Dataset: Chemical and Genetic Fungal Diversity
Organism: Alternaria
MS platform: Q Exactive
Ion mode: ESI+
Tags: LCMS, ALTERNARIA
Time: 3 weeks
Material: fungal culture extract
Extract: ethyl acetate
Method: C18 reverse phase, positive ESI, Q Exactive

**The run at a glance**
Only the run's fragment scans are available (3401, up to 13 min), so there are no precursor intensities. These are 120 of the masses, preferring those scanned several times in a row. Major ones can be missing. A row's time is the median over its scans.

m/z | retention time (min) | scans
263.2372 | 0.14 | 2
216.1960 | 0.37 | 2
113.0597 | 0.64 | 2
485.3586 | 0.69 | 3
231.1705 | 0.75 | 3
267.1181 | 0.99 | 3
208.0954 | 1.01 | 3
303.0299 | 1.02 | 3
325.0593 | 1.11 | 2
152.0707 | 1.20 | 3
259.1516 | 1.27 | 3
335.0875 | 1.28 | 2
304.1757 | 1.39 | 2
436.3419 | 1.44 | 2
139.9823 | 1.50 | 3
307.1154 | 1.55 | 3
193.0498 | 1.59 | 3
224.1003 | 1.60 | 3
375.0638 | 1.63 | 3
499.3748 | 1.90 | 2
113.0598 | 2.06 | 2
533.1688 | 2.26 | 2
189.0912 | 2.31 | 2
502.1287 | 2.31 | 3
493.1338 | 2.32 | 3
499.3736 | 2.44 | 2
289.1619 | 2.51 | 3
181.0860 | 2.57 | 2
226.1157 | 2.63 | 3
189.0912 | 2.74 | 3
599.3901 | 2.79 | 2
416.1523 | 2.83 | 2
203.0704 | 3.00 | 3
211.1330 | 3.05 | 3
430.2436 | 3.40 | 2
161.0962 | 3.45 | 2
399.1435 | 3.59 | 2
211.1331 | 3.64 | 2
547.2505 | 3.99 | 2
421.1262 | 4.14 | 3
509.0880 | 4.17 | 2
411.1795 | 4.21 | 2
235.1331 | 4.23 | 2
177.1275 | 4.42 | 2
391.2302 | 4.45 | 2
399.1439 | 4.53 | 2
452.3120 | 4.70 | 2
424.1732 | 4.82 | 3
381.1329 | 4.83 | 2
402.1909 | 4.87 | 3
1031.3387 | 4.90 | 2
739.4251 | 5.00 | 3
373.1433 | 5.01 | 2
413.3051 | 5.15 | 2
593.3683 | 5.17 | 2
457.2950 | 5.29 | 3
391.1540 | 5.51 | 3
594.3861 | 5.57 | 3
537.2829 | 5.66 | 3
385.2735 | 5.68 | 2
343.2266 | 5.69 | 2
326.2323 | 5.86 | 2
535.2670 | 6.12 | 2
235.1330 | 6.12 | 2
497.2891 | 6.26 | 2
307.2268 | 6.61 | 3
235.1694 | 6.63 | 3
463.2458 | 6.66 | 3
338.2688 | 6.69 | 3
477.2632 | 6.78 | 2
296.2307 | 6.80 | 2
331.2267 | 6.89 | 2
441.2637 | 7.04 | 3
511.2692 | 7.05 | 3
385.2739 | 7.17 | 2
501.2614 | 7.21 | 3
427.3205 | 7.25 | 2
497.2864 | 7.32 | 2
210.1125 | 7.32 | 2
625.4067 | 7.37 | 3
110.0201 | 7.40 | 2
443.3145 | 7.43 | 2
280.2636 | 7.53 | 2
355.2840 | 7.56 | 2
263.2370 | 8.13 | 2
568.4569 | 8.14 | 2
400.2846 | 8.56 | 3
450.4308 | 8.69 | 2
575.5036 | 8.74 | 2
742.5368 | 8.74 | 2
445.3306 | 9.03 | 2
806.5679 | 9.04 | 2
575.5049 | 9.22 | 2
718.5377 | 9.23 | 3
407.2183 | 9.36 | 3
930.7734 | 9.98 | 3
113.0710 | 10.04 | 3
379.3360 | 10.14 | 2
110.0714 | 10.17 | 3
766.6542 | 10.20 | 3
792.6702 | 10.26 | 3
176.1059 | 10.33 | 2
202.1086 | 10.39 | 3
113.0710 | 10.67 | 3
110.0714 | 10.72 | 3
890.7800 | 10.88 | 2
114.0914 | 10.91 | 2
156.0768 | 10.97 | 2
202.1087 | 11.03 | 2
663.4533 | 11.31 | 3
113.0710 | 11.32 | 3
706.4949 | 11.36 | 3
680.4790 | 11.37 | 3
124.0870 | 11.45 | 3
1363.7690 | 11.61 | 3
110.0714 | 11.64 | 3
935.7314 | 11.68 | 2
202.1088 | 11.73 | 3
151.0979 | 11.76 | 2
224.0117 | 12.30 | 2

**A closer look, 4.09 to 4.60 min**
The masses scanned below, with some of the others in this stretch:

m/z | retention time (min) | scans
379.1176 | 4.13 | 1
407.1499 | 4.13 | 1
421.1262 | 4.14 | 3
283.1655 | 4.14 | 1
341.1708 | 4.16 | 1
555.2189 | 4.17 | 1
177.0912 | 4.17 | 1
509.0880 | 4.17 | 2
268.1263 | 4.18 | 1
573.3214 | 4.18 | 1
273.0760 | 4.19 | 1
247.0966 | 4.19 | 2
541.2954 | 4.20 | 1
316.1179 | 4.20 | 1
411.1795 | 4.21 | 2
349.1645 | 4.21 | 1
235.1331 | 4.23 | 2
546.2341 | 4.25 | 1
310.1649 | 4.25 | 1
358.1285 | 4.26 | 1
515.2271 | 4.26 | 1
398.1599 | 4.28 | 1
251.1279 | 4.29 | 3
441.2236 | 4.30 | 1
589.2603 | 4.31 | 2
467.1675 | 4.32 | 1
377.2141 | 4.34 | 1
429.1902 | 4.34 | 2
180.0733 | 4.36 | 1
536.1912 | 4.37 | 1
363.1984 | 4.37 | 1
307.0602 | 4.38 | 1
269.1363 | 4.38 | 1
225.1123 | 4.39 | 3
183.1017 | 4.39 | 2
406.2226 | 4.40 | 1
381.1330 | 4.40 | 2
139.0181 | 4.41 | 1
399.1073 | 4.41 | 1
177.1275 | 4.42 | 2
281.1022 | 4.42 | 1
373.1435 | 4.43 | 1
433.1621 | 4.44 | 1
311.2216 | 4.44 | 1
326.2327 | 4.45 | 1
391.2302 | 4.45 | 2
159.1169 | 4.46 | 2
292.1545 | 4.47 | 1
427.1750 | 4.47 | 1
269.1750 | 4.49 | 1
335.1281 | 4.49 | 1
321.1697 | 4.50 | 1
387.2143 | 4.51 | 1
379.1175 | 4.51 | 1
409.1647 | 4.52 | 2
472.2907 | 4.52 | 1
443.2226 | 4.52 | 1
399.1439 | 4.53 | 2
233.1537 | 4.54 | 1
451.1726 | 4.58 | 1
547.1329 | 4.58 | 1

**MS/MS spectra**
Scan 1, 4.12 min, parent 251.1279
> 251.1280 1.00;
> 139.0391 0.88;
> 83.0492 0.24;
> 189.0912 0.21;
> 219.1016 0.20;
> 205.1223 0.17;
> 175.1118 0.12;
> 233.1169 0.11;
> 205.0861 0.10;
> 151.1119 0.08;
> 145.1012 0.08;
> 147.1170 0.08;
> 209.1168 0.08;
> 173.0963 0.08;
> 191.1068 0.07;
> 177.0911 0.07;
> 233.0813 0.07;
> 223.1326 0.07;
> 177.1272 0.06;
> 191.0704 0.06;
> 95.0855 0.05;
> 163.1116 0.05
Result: Assigned product ions: 189.0912 C12H13O2+, 139.0391 C7H7O3+, 83.0492 C5H7O+. Ion formula C14H19O4+; adduct and structure open. Confidence 1.00.

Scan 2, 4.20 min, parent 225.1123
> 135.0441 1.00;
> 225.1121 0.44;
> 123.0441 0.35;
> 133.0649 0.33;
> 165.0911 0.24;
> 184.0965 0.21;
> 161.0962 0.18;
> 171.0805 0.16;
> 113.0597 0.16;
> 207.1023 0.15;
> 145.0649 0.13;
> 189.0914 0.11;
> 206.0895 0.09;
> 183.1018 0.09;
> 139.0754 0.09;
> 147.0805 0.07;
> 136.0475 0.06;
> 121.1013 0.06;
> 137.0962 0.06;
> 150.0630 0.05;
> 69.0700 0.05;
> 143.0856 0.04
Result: Peaks explained: 135.0441 C8H7O2+, 123.0441 C7H7O2+. C12H17O4+; most likely C12H16O4 as [M+H]+. No structure assigned. Confidence 0.96.
Chance of each structure for C12H16O4 [M+H]+:
- 6% 1-(1,3-Dihydro-4-hydroxy-1-isobenzofuran, CC(O)C(O)CC1OCc2c(O)cccc21
- 5% Vaccinol L, CC(O)C(O)CCc1cccc(O)c1C=O
- 89% other

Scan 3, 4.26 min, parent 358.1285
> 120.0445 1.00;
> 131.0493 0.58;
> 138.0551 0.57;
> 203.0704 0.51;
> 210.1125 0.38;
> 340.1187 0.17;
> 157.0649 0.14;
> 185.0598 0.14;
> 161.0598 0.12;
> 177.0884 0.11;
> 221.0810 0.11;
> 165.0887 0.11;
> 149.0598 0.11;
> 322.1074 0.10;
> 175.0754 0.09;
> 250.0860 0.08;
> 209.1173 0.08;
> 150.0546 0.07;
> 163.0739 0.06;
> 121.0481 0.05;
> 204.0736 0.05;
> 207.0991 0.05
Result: Assigned product ions: 131.0493 C9H7O+, 120.0445 C7H6NO+. C19H20NO6+; most likely C19H19NO6 as [M+H]+. No structure assigned. Confidence 0.84.

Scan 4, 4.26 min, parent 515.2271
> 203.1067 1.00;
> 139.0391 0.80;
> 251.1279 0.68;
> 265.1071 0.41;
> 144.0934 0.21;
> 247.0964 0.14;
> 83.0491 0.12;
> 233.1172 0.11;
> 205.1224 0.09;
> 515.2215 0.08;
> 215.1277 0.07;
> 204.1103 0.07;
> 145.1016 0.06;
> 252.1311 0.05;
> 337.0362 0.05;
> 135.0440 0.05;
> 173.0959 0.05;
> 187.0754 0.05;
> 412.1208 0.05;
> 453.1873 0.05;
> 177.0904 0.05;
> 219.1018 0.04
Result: Assigned product ions: 265.1071 C14H17O5+, 251.1279 C14H19O4+, 203.1067 C13H15O2+, 139.0391 C7H7O3+. Ion formula C28H35O9+; adduct and structure open. Confidence 0.93.

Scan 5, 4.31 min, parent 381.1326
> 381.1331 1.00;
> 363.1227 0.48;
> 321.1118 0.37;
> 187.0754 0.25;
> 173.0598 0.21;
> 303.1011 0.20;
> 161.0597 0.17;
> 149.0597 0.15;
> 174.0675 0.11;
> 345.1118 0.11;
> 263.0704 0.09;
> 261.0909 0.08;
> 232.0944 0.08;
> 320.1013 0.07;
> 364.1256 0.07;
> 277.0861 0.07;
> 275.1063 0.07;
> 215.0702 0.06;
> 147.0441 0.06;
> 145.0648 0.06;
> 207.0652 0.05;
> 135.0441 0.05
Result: Assigned ions: 363.1227 C22H19O5+, 321.1118 C20H17O4+, 303.1011 C20H15O3+, 187.0754 C12H11O2+, 173.0598 C11H9O2+, 161.0597 C10H9O2+. Ion formula C22H21O6+; adduct and structure open. Confidence 0.98.

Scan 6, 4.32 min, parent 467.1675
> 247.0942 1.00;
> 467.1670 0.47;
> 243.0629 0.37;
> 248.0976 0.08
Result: Fragment formulas: 247.0942 C12H16NaO4+, 243.0629 C12H12NaO4+. C24H28NaO8+; most likely C24H28O8 as [M+Na]+. No structure assigned. Confidence 0.97. Likely class: Furanoid lignans.

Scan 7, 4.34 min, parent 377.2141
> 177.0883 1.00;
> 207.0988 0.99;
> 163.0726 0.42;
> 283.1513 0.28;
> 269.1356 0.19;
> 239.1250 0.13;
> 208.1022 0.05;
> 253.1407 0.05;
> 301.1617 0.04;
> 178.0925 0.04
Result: Peaks explained: 207.0988 C8H11N6O+, 177.0883 C7H9N6+, 163.0726 C6H7N6+. Level 2: C14H28N6O6 | [M+H]+ | COCN(CO)c1nc(N(COC)COC)nc(N(COC)COC)n1

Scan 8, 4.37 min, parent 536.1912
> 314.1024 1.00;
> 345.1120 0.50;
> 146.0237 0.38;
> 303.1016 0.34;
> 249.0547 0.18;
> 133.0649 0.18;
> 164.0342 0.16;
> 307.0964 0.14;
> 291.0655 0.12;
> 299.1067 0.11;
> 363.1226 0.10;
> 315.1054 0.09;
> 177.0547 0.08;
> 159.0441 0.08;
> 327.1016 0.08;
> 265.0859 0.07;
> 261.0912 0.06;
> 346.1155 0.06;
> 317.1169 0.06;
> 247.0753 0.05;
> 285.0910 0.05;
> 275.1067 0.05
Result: Candidate ion formulas, none certain: C29H30NO9+ 0.79. Assuming C29H30NO9+: fragment formulas: 345.1120 C22H17O4+, 314.1024 C17H16NO5+, 303.1016 C20H15O3+, 249.0547 C16H9O3+. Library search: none.

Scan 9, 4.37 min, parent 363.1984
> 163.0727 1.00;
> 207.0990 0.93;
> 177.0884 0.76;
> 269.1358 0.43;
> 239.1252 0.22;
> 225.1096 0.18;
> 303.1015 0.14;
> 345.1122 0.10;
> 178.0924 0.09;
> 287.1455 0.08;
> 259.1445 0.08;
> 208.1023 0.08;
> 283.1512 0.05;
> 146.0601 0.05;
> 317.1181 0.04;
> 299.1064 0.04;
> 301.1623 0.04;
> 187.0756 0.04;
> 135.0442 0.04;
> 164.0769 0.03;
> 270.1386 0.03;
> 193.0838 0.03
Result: Assigned ions: 287.1455 C10H19N6O4+, 269.1358 C10H17N6O3+, 177.0884 C7H9N6+, 163.0727 C6H7N6+. C13H27N6O6+; most likely C13H26N6O6 as [M+H]+. No structure assigned. Confidence 0.92. Likely class: Organonitrogen compounds.
Chance of each structure for C13H26N6O6 [M+H]+:
- 46% COCN(CO)c1nc(N(CO)COC)nc(N(COC)COC)n1
- 23% COCN(COC)c1nc(N(CO)CO)nc(N(COC)COC)n1
- 31% other

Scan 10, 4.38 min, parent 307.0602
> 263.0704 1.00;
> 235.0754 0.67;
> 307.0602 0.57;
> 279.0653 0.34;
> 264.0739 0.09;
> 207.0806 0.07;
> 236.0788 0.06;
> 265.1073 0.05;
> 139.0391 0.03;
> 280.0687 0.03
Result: Fragment formulas: 279.0653 C17H11O4+, 263.0704 C17H11O3+, 235.0754 C16H11O2+. Ion formula C18H11O5+; adduct and structure open. Confidence 1.00.

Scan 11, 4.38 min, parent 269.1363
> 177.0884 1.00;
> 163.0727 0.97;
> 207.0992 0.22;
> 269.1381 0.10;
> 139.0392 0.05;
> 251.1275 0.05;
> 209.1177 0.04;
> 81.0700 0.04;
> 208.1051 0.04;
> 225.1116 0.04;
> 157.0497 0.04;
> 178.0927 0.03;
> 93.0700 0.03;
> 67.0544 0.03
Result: Candidate ion formulas, none certain: C12H22NaO5+ 0.27. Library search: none.

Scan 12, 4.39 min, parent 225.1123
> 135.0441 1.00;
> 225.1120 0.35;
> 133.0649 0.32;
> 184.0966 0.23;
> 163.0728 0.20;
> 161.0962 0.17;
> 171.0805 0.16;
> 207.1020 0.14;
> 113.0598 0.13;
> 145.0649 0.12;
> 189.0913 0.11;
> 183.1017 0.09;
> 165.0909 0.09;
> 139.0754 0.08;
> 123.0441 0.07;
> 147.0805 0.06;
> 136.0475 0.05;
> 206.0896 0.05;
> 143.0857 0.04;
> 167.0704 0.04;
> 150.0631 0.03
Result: Fragments: 207.1020 C12H15O3+, 171.0805 C12H11O+, 161.0962 C11H13O+, 135.0441 C8H7O2+, 133.0649 C9H9O+, 113.0598 C6H9O2+. Ion formula C12H17O4+; adduct and structure open. Confidence 1.00.

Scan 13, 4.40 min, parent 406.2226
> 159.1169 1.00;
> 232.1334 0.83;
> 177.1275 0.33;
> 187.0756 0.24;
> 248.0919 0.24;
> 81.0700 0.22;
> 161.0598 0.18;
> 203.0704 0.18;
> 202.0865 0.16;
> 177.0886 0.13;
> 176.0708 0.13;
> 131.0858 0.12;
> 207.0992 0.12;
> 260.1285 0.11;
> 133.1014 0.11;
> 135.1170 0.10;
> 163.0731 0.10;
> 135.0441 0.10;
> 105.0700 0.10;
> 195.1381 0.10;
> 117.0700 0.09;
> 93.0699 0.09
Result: Assigned product ions: 232.1334 C14H18NO2+, 177.1275 C12H17O+, 159.1169 C12H15+. Best ion formula, uncertain: C22H32NO6+. Confidence 0.64.

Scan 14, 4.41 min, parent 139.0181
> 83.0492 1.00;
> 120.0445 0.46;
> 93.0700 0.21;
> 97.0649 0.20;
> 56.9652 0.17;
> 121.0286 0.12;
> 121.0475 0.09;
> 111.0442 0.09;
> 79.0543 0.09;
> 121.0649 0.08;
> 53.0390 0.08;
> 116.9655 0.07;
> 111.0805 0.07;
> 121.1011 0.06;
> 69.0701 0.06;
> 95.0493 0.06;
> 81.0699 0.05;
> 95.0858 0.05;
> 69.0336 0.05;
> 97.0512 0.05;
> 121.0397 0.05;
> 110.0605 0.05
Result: Reads as calcium adduct ion (CaC4H7N2O+). This scan alone may not settle the call. Confidence 0.77.

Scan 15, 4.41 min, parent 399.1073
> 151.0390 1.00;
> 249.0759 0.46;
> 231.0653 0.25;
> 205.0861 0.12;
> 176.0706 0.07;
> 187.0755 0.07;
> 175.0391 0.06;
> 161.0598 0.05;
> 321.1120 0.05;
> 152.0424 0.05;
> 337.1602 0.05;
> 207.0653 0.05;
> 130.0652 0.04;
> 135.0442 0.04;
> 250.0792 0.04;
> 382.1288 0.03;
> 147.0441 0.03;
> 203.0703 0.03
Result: Assigned ions: 249.0759 C13H13O5+, 231.0653 C13H11O4+, 205.0861 C12H13O3+, 187.0755 C12H11O2+, 175.0391 C10H7O3+, 151.0390 C8H7O3+. C21H19O8+; most likely C21H18O8 as [M+H]+. No structure assigned. Confidence 0.94.
Chance of each structure:
- 40% Mitorubrinol, Cc1cc(O)cc(O)c1C(=O)OC1(C)C(=O)C=C2C=C(C=CCO)OC=C2C1=O as [M+H]+
- 4% Montagnuphilone A, Cc1cc(O)cc(O)c1C(=O)OC1CC2=C(COC(C=CC(=O)O)=C2)C(=O)C1(C)O as [M+H-H2O]+
- 56% other

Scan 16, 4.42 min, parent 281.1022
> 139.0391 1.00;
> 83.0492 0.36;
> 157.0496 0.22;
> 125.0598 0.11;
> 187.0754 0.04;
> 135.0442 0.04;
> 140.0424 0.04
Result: C14H17O6+; most likely C14H16O6 as [M+H]+. No structure assigned. Confidence 0.86.

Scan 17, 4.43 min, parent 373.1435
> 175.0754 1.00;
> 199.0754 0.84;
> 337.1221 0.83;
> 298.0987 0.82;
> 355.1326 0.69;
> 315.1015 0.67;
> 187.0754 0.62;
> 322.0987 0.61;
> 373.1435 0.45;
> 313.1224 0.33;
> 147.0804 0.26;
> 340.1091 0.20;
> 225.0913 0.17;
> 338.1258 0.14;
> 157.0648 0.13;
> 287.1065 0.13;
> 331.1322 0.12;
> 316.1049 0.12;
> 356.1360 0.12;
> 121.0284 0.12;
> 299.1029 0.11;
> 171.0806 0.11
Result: Best ion formula, uncertain: C24H21O4+. Confidence 0.78.

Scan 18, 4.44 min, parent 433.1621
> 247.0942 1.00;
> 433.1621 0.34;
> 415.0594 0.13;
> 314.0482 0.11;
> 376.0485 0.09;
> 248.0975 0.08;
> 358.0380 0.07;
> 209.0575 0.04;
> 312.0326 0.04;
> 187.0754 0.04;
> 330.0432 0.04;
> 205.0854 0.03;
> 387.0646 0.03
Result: Assigned product ions: 247.0942 C12H16NaO4+, 209.0575 C12H10NaO2+, 187.0754 C12H11O2+. Best ion formula, uncertain: C24H26NaO6+. Confidence 0.79.

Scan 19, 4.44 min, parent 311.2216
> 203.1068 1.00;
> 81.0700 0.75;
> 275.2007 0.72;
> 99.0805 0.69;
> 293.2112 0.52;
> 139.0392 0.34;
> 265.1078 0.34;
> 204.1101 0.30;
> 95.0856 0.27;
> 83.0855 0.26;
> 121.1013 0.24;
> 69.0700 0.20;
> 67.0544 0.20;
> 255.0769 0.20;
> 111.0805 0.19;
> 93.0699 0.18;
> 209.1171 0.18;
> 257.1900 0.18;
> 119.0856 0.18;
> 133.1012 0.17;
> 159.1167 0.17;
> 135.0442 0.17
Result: Precursor loses H2O to 293.2112, 2 H2O to 275.2007, 3 H2O to 257.1900. Assigned product ions: 275.2007 C18H27O2+, 99.0805 C6H11O+, 81.0700 C6H9+. Ion formula C18H31O4+; adduct and structure open. Confidence 1.00.

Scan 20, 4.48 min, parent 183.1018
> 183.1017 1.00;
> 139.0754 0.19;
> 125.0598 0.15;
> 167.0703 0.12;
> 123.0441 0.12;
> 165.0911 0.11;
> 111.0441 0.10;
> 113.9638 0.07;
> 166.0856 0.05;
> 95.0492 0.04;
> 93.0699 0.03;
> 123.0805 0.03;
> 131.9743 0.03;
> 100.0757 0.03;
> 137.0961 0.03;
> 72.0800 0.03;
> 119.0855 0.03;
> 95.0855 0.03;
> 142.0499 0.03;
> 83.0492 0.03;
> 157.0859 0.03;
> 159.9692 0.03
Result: Peaks explained: 139.0754 C8H11O2+, 125.0598 C7H9O2+. C10H15O3+; most likely C10H14O3 as [M+H]+. No structure assigned. Confidence 0.87.

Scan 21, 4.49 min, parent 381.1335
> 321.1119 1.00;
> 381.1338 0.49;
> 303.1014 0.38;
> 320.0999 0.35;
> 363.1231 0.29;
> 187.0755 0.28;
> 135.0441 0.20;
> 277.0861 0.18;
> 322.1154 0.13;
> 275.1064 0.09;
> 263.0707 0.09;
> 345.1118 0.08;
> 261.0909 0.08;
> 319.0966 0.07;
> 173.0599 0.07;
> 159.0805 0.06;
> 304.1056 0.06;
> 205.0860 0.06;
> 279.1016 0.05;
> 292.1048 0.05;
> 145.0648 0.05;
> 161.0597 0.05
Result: Ion formula C22H21O6+; adduct and structure open. Confidence 0.98.

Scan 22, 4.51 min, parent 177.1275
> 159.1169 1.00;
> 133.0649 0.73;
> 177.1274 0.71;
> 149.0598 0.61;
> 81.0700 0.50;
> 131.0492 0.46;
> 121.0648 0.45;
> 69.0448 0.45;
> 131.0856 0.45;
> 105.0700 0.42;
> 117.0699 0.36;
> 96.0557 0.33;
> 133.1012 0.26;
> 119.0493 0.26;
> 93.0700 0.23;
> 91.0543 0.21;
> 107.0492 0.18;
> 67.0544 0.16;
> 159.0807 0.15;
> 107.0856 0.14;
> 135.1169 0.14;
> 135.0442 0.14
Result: Fragments: 159.1169 C12H15+, 133.0649 C9H9O+, 121.0648 C8H9O+, 81.0700 C6H9+. Ion formula C12H17O+; adduct and structure open. Confidence 1.00.

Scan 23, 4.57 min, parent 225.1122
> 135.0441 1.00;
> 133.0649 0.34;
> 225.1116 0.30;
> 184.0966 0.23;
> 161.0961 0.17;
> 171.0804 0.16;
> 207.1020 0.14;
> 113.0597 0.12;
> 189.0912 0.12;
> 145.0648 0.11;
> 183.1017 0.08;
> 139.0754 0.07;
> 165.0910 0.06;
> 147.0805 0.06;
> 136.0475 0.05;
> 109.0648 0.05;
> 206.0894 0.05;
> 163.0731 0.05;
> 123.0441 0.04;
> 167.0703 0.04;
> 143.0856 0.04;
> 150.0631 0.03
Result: Peaks explained: 161.0961 C11H13O+, 135.0441 C8H7O2+, 133.0649 C9H9O+. Ion formula C12H17O4+; adduct and structure open. Confidence 1.00.

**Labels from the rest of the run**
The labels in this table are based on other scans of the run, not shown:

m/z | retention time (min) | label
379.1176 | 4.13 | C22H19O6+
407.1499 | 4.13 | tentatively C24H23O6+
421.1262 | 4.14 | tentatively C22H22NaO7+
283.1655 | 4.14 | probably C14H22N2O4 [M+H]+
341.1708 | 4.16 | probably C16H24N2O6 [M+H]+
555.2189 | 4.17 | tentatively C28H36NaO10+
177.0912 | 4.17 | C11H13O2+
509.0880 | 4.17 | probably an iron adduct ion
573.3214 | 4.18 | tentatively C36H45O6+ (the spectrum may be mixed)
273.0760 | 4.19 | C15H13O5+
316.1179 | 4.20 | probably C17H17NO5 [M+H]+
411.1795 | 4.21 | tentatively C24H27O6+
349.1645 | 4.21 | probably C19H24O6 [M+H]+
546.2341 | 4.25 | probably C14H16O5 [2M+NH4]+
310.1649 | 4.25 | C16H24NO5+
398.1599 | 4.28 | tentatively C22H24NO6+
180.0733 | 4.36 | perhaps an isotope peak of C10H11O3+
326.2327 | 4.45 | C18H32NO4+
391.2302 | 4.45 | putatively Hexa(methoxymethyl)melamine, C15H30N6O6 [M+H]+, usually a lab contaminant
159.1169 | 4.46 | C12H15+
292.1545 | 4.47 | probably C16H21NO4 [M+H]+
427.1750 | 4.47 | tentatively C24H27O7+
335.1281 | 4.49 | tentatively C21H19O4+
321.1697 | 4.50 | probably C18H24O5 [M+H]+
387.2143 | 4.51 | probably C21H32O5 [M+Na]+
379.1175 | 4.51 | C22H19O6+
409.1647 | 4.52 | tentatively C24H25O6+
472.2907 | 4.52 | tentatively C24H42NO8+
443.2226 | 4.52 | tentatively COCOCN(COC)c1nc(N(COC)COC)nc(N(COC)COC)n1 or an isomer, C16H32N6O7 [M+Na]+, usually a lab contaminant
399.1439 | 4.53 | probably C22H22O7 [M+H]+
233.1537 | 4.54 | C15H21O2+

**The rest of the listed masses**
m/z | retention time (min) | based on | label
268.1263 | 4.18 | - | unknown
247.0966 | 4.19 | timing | probably [M+H-H2O]+ of the molecule that gives 546.2341 (C14H16O5)
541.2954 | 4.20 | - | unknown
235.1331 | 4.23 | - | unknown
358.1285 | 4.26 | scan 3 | probably C19H19NO6 [M+H]+
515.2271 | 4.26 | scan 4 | C28H35O9+
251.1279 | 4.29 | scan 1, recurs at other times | C14H19O4+ (perhaps background, or a peak's tail)
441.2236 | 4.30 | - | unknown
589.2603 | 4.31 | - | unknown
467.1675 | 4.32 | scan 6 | probably C24H28O8 [M+Na]+
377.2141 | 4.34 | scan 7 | putatively COCN(CO)c1nc(N(COC)COC)nc(N(COC)COC)n1, C14H28N6O6 [M+H]+, usually a lab contaminant
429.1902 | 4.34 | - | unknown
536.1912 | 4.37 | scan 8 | unknown
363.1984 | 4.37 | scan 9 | probably C13H26N6O6 [M+H]+
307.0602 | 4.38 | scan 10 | C18H11O5+
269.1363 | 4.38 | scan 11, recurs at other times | unknown (perhaps background, or a peak's tail)
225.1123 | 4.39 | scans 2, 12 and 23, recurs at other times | probably C12H16O4 [M+H]+ (perhaps background, or a peak's tail)
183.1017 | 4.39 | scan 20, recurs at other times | probably C10H14O3 [M+H]+ (perhaps background, or a peak's tail)
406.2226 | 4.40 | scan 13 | tentatively C22H32NO6+
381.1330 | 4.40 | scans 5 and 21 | C22H21O6+
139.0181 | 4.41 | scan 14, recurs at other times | probably a calcium adduct ion (perhaps background, or a peak's tail)
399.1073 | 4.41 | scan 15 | probably C21H18O8 [M+H]+
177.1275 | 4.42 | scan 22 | C12H17O+
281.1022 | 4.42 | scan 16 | probably C14H16O6 [M+H]+
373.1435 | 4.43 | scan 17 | tentatively C24H21O4+
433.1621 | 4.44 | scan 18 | tentatively C24H26NaO6+
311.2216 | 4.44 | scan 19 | C18H31O4+
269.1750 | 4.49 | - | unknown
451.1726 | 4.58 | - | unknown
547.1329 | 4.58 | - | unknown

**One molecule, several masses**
- At 4.25 min, 2 masses probably come from one molecule, C14H16O5: 546.2341 [2M+NH4]+ and 247.0966 [M+H-H2O]+.